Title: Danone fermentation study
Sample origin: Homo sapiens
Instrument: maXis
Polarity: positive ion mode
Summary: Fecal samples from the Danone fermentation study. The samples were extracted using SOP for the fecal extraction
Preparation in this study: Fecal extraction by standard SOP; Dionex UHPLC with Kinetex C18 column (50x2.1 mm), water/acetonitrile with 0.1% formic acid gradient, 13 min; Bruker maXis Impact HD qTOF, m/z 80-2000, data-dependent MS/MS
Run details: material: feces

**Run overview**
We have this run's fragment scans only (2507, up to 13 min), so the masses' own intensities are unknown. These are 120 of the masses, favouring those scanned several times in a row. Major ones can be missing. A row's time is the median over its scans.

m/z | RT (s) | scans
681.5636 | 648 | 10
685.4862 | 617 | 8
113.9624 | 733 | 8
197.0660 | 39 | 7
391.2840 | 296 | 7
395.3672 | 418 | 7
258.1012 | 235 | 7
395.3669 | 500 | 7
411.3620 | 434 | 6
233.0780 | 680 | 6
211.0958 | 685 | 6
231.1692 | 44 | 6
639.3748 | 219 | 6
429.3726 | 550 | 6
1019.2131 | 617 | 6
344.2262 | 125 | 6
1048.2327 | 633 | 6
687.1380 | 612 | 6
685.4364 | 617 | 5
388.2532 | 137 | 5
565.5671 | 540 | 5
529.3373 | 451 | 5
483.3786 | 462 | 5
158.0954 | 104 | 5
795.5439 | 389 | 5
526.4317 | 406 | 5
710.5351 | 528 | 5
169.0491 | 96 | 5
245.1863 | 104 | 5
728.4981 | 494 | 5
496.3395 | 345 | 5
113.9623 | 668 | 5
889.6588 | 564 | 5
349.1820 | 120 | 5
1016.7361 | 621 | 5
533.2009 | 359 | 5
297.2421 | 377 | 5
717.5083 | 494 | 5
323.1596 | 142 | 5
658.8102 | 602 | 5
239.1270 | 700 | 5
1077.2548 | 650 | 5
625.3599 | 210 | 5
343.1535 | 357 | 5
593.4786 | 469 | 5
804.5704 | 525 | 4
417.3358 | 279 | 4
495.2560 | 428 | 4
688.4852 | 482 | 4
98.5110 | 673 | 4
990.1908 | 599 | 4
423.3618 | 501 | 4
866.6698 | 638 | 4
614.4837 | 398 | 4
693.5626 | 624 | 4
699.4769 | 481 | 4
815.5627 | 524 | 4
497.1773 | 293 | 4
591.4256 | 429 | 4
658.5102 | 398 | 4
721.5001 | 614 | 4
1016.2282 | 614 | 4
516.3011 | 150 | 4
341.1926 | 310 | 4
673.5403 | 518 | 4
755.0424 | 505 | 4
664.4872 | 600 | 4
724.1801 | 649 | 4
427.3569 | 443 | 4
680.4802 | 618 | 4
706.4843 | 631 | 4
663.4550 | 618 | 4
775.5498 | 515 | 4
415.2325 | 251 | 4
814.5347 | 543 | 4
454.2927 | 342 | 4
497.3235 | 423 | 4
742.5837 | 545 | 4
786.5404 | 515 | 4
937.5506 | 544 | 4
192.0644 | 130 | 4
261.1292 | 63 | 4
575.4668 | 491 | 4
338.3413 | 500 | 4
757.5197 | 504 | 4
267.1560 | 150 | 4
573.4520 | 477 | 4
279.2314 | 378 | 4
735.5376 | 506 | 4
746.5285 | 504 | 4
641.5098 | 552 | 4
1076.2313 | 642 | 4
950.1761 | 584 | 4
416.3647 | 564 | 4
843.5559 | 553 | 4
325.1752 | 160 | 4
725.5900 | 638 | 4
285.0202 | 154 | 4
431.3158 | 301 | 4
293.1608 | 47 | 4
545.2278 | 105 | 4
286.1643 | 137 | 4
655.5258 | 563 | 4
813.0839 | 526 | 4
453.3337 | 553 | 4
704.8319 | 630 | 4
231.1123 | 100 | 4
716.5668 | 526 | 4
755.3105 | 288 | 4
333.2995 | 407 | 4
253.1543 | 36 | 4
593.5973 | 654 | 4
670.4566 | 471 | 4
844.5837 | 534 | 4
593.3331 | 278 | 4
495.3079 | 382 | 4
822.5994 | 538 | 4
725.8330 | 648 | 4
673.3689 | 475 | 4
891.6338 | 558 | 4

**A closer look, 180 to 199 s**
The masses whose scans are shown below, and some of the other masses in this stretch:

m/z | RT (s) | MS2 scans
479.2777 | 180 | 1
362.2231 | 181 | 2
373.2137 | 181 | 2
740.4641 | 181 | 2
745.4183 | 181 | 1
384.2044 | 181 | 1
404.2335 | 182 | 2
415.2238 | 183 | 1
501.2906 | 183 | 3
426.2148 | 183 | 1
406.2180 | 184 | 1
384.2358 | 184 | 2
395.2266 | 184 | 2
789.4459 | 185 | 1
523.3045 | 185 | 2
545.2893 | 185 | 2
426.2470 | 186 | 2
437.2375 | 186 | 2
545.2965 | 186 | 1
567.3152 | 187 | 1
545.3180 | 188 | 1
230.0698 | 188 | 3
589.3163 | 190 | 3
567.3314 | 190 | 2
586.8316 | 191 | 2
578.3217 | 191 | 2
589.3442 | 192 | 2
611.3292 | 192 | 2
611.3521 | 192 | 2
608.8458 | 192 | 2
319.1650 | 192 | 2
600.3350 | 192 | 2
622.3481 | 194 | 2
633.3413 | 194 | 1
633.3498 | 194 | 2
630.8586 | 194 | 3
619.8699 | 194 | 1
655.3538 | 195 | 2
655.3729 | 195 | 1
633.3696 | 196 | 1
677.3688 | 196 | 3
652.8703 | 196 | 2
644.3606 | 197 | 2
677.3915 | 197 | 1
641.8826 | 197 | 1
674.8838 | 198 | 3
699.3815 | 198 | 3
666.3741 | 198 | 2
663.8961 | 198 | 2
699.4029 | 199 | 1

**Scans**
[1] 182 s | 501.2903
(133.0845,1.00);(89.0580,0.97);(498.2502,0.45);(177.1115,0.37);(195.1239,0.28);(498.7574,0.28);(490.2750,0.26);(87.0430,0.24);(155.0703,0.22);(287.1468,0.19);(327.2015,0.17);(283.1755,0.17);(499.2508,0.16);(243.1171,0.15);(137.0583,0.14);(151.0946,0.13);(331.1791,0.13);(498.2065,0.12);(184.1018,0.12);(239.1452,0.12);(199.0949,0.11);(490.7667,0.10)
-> Best ion formula, uncertain: C22H45O12+. A better scan would help confirm this.

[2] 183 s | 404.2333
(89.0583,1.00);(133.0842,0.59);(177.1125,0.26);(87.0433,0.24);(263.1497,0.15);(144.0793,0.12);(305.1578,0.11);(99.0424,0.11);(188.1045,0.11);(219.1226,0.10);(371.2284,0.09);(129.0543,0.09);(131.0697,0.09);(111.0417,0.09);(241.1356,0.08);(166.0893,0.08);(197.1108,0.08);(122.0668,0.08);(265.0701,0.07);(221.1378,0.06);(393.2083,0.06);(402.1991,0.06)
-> Low-mass fragments fit 144.0793 C10H10N+, 131.0697 C6H11O3+, 129.0543 C6H9O3+, 87.0433 C4H7O2+.

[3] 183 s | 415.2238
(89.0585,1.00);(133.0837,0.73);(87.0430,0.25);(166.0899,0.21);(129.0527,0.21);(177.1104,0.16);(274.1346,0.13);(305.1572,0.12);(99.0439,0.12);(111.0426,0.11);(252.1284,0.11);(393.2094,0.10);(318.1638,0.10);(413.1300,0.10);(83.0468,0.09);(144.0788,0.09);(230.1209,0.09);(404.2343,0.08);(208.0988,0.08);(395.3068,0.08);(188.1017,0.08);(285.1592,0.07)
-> Low-mass fragments fit 99.0439 C5H7O2+, 89.0585 C4H9O2+, 87.0430 C4H7O2+. Commonly read as 89.0585 (polyethylene glycol unit), though other structures fit.

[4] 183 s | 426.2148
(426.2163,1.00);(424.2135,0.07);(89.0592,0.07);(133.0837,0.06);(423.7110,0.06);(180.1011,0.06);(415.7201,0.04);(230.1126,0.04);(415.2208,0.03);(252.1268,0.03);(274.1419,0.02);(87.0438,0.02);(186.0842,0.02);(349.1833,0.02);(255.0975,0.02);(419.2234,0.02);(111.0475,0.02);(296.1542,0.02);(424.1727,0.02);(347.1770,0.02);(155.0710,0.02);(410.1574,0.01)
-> Low-mass fragments fit 89.0592 C4H9O2+, 87.0438 C4H7O2+. Commonly read as 89.0592 (polyethylene glycol unit), though other structures fit.

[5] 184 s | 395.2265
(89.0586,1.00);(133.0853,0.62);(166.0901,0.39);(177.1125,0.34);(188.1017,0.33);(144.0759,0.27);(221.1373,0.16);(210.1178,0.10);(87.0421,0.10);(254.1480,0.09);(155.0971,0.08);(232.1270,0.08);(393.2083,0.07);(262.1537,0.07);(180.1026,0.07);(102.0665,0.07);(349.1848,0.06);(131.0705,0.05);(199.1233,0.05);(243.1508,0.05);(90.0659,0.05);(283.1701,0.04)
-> Low-mass fragments fit 144.0759 C5H10N3O2+, 133.0853 C6H13O3+, 89.0586 C4H9O2+. Commonly read as 133.0853 (polyethylene glycol unit), 89.0586 (polyethylene glycol unit), though other structures fit.

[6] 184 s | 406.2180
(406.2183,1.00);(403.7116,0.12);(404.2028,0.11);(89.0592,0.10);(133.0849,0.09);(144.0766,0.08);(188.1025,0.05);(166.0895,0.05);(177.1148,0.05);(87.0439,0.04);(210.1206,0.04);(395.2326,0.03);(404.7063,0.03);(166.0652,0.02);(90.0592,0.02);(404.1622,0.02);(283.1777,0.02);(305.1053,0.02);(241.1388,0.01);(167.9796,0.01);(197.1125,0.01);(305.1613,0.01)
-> Best ion formula, uncertain: C20H33NNaO6+. This ion alone may not settle the call.
Peak formulas, by exact mass: 87.0439: C4H7O2+; 89.0592: C4H9O2+; 133.0849: C6H13O3+; 166.0652: C12H8N+; 177.1148: C11H15NO+•; 241.1388: C11H22NaO4+; 283.1777: C15H25NO4+•; 305.1613: C17H23NO4+•; 406.2183: precursor

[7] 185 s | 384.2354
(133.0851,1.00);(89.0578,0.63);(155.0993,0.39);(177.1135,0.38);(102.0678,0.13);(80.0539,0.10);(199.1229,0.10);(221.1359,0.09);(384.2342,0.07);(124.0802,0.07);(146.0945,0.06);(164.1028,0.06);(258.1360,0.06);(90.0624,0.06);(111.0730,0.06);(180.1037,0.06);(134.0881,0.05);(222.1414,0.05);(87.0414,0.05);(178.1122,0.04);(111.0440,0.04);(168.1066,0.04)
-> Best ion formula, uncertain: C20H34NO6+. A better scan would help confirm this.
Peak formulas, by exact mass: 133.0851: C6H13O3+; 177.1135: C11H15NO+•; 384.2342: precursor

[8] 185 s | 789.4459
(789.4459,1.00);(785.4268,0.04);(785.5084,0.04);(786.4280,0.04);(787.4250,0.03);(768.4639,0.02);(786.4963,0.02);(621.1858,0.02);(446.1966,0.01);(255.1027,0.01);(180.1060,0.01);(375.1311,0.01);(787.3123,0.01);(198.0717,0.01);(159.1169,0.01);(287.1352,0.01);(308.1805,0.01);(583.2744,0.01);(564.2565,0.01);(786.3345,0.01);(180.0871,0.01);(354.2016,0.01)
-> Best ion formula, uncertain: C34H70NaO18+. This ion alone may not settle the call.

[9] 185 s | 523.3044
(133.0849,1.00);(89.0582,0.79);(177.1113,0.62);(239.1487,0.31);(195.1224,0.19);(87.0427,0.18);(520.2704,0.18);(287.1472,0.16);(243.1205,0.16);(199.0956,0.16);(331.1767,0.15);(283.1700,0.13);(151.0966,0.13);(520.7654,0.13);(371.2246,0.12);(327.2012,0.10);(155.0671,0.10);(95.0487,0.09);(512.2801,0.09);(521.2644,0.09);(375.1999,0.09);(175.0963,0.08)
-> Low-mass fragments fit 95.0487 C6H7O+, 87.0427 C4H7O2+.

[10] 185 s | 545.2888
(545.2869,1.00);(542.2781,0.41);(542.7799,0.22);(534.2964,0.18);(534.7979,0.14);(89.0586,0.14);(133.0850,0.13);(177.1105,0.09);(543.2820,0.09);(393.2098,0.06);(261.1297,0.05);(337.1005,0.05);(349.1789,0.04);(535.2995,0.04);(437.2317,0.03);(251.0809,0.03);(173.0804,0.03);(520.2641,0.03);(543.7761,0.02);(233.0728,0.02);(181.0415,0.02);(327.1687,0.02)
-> Low-mass fragments fit 89.0586 C4H9O2+. Commonly read as 89.0586 (polyethylene glycol unit), though other structures fit.

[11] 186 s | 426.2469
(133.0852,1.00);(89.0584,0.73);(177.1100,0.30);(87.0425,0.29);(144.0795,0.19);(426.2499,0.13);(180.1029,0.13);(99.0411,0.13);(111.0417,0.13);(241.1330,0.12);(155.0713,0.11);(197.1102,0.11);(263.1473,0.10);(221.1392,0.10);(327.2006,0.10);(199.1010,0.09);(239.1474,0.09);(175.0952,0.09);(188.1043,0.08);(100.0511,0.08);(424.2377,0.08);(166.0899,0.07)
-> Best ion formula, uncertain: C22H36NO7+. A better scan would help confirm this.
Peak formulas, by exact mass: 89.0584: C4H9O2+; 133.0852: C6H13O3+; 144.0795: C10H10N+; 155.0713: C11H9N+•; 175.0952: C8H15O4+; 239.1474: C10H23O6+; 263.1473: C12H23O6+; 426.2499: precursor

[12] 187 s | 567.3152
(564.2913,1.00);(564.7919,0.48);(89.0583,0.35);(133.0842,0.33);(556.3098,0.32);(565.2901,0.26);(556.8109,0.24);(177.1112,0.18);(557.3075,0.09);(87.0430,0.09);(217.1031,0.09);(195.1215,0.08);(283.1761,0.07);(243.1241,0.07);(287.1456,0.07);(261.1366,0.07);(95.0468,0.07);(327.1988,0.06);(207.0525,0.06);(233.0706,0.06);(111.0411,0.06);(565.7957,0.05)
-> Best ion formula, uncertain: C25H52NaO10S+. This spectrum alone may not be enough to confirm it.

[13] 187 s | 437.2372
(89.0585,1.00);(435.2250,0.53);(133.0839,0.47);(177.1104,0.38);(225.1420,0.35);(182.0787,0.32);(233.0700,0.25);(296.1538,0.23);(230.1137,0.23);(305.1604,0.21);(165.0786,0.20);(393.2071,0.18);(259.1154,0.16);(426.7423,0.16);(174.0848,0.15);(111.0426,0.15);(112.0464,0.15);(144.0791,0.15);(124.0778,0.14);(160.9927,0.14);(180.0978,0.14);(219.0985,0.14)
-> Low-mass fragments fit 89.0585 C4H9O2+. Commonly read as 89.0585 (polyethylene glycol unit), though other structures fit.

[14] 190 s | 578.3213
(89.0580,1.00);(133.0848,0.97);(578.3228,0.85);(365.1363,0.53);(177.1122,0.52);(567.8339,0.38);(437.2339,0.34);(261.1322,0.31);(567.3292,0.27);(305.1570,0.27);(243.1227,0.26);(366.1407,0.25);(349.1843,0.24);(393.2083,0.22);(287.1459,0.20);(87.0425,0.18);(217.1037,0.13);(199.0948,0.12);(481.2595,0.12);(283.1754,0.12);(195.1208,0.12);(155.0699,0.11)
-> Low-mass fragments fit 155.0699 C8H11O3+.

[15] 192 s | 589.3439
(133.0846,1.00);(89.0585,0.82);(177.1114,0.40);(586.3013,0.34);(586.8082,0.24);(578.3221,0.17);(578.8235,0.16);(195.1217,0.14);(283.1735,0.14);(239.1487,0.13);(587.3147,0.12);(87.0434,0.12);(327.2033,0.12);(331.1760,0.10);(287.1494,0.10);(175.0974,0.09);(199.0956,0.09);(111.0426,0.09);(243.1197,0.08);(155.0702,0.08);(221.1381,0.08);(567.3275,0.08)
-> Best ion formula, uncertain: C26H53O14+. A better scan would help confirm this.
Peak formulas, by exact mass: 87.0434: C4H7O2+; 89.0585: C4H9O2+; 111.0426: C6H7O2+; 133.0846: C6H13O3+; 155.0702: C8H11O3+; 177.1114: C8H17O4+; 195.1217: C8H19O5+; 199.0956: C10H15O4+; 221.1381: C10H21O5+; 239.1487: C10H23O6+; 283.1735: C12H27O7+

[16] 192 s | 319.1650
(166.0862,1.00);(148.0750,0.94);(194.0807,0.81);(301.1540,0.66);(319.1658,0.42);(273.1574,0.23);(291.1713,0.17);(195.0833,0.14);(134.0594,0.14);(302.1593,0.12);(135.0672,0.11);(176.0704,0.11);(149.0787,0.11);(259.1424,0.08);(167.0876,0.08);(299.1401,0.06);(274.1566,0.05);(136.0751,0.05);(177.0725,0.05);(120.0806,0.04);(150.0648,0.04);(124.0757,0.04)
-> Ion C17H23N2O4+, likely [M+H]+ of C17H22N2O4; structure open.
Peak formulas, by exact mass: 120.0806: C8H10N+; 134.0594: C8H8NO+; 135.0672: C8H9NO+•; 136.0751: C8H10NO+; 148.0750: C9H10NO+; 166.0862: C9H12NO2+; 176.0704: C10H10NO2+; 194.0807: C10H12NO3+; 259.1424: C15H19N2O2+; 273.1574: C16H21N2O2+; 301.1540: C17H21N2O3+; 319.1658: precursor

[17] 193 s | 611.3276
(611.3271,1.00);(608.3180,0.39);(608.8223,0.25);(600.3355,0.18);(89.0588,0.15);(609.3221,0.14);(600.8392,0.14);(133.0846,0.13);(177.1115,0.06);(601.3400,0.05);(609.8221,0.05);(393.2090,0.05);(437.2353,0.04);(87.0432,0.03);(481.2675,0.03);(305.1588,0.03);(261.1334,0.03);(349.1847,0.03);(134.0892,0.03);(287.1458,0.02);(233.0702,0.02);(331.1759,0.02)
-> Low-mass fragments fit 89.0588 C4H9O2+, 87.0432 C4H7O2+. Commonly read as 89.0588 (polyethylene glycol unit), though other structures fit.

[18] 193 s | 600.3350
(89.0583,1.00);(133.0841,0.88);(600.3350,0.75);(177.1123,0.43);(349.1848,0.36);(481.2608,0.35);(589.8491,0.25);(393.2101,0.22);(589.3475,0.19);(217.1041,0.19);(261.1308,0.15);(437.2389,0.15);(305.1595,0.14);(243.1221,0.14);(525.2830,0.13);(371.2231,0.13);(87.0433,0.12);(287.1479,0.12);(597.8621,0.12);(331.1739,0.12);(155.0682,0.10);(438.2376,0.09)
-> Low-mass fragments fit 87.0433 C4H7O2+.

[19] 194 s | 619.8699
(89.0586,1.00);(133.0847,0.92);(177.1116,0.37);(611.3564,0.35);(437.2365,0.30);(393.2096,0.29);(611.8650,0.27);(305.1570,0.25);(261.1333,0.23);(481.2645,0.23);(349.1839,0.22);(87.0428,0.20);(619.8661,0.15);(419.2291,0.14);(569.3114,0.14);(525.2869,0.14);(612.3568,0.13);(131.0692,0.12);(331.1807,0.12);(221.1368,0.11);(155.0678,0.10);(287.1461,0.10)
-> Low-mass fragments fit 89.0586 C4H9O2+, 87.0428 C4H7O2+. Commonly read as 89.0586 (polyethylene glycol unit), though other structures fit.

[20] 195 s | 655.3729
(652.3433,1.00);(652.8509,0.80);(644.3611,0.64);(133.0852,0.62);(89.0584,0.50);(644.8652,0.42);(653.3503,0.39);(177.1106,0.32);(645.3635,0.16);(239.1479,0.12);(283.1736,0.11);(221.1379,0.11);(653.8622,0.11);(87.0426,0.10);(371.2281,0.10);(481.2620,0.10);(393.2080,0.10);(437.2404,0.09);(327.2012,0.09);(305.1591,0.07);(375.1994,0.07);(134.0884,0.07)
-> Low-mass fragments fit 133.0852 C6H13O3+, 89.0584 C4H9O2+. Commonly read as 133.0852 (polyethylene glycol unit), 89.0584 (polyethylene glycol unit), though other structures fit.

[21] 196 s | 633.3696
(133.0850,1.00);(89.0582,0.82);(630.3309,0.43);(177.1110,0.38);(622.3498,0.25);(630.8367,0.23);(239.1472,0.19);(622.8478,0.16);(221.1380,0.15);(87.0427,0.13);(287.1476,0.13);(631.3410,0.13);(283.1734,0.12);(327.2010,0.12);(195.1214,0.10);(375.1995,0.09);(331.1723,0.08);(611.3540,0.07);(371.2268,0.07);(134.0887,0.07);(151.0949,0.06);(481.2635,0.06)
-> Tentatively COC(=O)CCOCCOCCOCCOCCOCCOCCOCCOCCOCCOCCOCCOCCO (C28H56O15, [M+H]+). A better scan would help confirm this.
Candidates for C28H56O15 [M+H]+, with the chance of each: COC(=O)CCOCCOCCOCCOCCOCCOCCOCCOCCOCCOCCOCCOCCO 62%; not listed 38%
Peak formulas, by exact mass: 87.0427: C4H7O2+; 133.0850: C6H13O3+; 151.0949: C6H15O4+; 177.1110: C8H17O4+; 195.1214: C8H19O5+; 221.1380: C10H21O5+; 239.1472: C10H23O6+; 283.1734: C12H27O7+; 287.1476: C14H23O6+; 327.2010: C14H31O8+; 331.1723: C16H27O7+; 371.2268: C16H35O9+

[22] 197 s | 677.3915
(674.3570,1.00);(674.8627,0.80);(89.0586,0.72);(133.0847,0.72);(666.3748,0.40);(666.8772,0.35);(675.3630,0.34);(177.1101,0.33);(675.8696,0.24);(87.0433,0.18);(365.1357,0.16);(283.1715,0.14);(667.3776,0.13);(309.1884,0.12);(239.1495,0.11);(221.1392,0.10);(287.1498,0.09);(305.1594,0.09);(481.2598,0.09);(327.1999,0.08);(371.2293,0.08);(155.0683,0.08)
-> Low-mass fragments fit 89.0586 C4H9O2+, 87.0433 C4H7O2+. Commonly read as 89.0586 (polyethylene glycol unit), though other structures fit.

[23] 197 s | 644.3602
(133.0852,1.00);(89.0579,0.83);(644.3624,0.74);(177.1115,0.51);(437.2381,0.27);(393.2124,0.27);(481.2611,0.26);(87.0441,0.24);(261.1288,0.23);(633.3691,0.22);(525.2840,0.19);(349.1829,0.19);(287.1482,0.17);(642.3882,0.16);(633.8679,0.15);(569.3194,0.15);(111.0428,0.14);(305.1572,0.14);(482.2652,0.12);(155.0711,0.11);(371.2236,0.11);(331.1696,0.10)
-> Low-mass fragments fit 133.0852 C6H13O3+, 87.0441 C4H7O2+. Commonly read as 133.0852 (polyethylene glycol unit), though other structures fit.

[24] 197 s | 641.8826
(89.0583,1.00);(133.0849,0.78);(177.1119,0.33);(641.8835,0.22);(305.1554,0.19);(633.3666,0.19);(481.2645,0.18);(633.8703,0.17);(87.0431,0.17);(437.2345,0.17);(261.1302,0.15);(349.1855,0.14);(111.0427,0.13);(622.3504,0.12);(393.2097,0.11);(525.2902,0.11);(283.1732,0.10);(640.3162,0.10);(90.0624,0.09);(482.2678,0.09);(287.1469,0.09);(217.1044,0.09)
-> Low-mass fragments fit 87.0431 C4H7O2+.

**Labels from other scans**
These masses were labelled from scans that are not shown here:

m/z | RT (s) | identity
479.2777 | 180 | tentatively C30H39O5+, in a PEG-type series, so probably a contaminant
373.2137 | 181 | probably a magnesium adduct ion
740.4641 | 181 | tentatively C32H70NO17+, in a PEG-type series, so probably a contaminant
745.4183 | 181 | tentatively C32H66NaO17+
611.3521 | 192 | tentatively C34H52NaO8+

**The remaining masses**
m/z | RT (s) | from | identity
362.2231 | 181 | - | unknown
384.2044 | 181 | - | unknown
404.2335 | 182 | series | probably a PEG-type polymer or detergent, in a series with steps of C2H4O
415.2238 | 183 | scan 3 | unknown
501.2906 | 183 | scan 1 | tentatively C22H45O12+, in a PEG-type series, so probably a contaminant
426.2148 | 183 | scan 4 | unknown
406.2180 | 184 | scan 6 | tentatively C20H33NNaO6+
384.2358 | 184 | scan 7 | tentatively C20H34NO6+
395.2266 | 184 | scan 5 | unknown
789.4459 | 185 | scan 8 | tentatively C34H70NaO18+
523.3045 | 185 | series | probably a PEG-type polymer or detergent, in a series with steps of C2H4O
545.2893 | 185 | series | probably a PEG-type polymer or detergent, in a series with steps of C2H4O
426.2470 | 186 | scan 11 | tentatively C22H36NO7+, in a PEG-type series, so probably a contaminant
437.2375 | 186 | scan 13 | unknown
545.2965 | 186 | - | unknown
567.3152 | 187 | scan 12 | tentatively C25H52NaO10S+
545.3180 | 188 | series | probably a PEG-type polymer or detergent, in a series with steps of C2H4O
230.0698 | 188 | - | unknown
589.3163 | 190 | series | probably a PEG-type polymer or detergent, in a series with steps of C2H4O
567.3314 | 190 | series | probably a PEG-type polymer or detergent, in a series with steps of C2H4O
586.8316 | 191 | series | probably a PEG-type polymer or detergent, in a series with steps of C2H4O
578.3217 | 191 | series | probably a PEG-type polymer or detergent, in a series with steps of C2H4O
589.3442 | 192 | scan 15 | tentatively C26H53O14+, in a PEG-type series, so probably a contaminant
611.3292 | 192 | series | probably a PEG-type polymer or detergent, in a series with steps of C2H4O
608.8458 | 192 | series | probably a PEG-type polymer or detergent, in a series with steps of C2H4O
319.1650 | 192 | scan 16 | probably C17H22N2O4 [M+H]+
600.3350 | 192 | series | probably a PEG-type polymer or detergent, in a series with steps of C2H4O
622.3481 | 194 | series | probably a PEG-type polymer or detergent, in a series with steps of C2H4O
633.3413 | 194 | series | probably a PEG-type polymer or detergent, in a series with steps of C2H4O
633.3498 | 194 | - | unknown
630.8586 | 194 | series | probably a PEG-type polymer or detergent, in a series with steps of C2H4O
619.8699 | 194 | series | probably a PEG-type polymer or detergent, in a series with steps of C2H4O
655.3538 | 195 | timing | probably [M+Na]+ of the molecule that gives 633.3696 (C28H56O15), usually a lab contaminant
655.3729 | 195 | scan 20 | unknown
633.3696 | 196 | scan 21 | tentatively COC(=O)CCOCCOCCOCCOCCOCCOCCOCCOCCOCCOCCOCCOCCO, C28H56O15 [M+H]+, usually a lab contaminant
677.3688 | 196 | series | probably a PEG-type polymer or detergent, in a series with steps of C2H4O
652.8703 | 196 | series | probably a PEG-type polymer or detergent, in a series with steps of C2H4O
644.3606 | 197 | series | probably a PEG-type polymer or detergent, in a series with steps of C2H4O
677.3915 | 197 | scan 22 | unknown
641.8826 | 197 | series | probably a PEG-type polymer or detergent, in a series with steps of C2H4O
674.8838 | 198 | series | probably a PEG-type polymer or detergent, in a series with steps of C2H4O
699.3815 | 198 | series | probably a PEG-type polymer or detergent, in a series with steps of C2H4O
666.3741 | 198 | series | probably a PEG-type polymer or detergent, in a series with steps of C2H4O
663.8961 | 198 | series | probably a PEG-type polymer or detergent, in a series with steps of C2H4O
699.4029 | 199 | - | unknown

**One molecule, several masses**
- At 196 s, 2 masses probably come from one molecule, tentatively COC(=O)CCOCCOCCOCCOCCOCCOCCOCCOCCOCCOCCOCCOCCO (C28H56O15), usually a lab contaminant: 633.3696 [M+H]+ and 655.3538 [M+Na]+.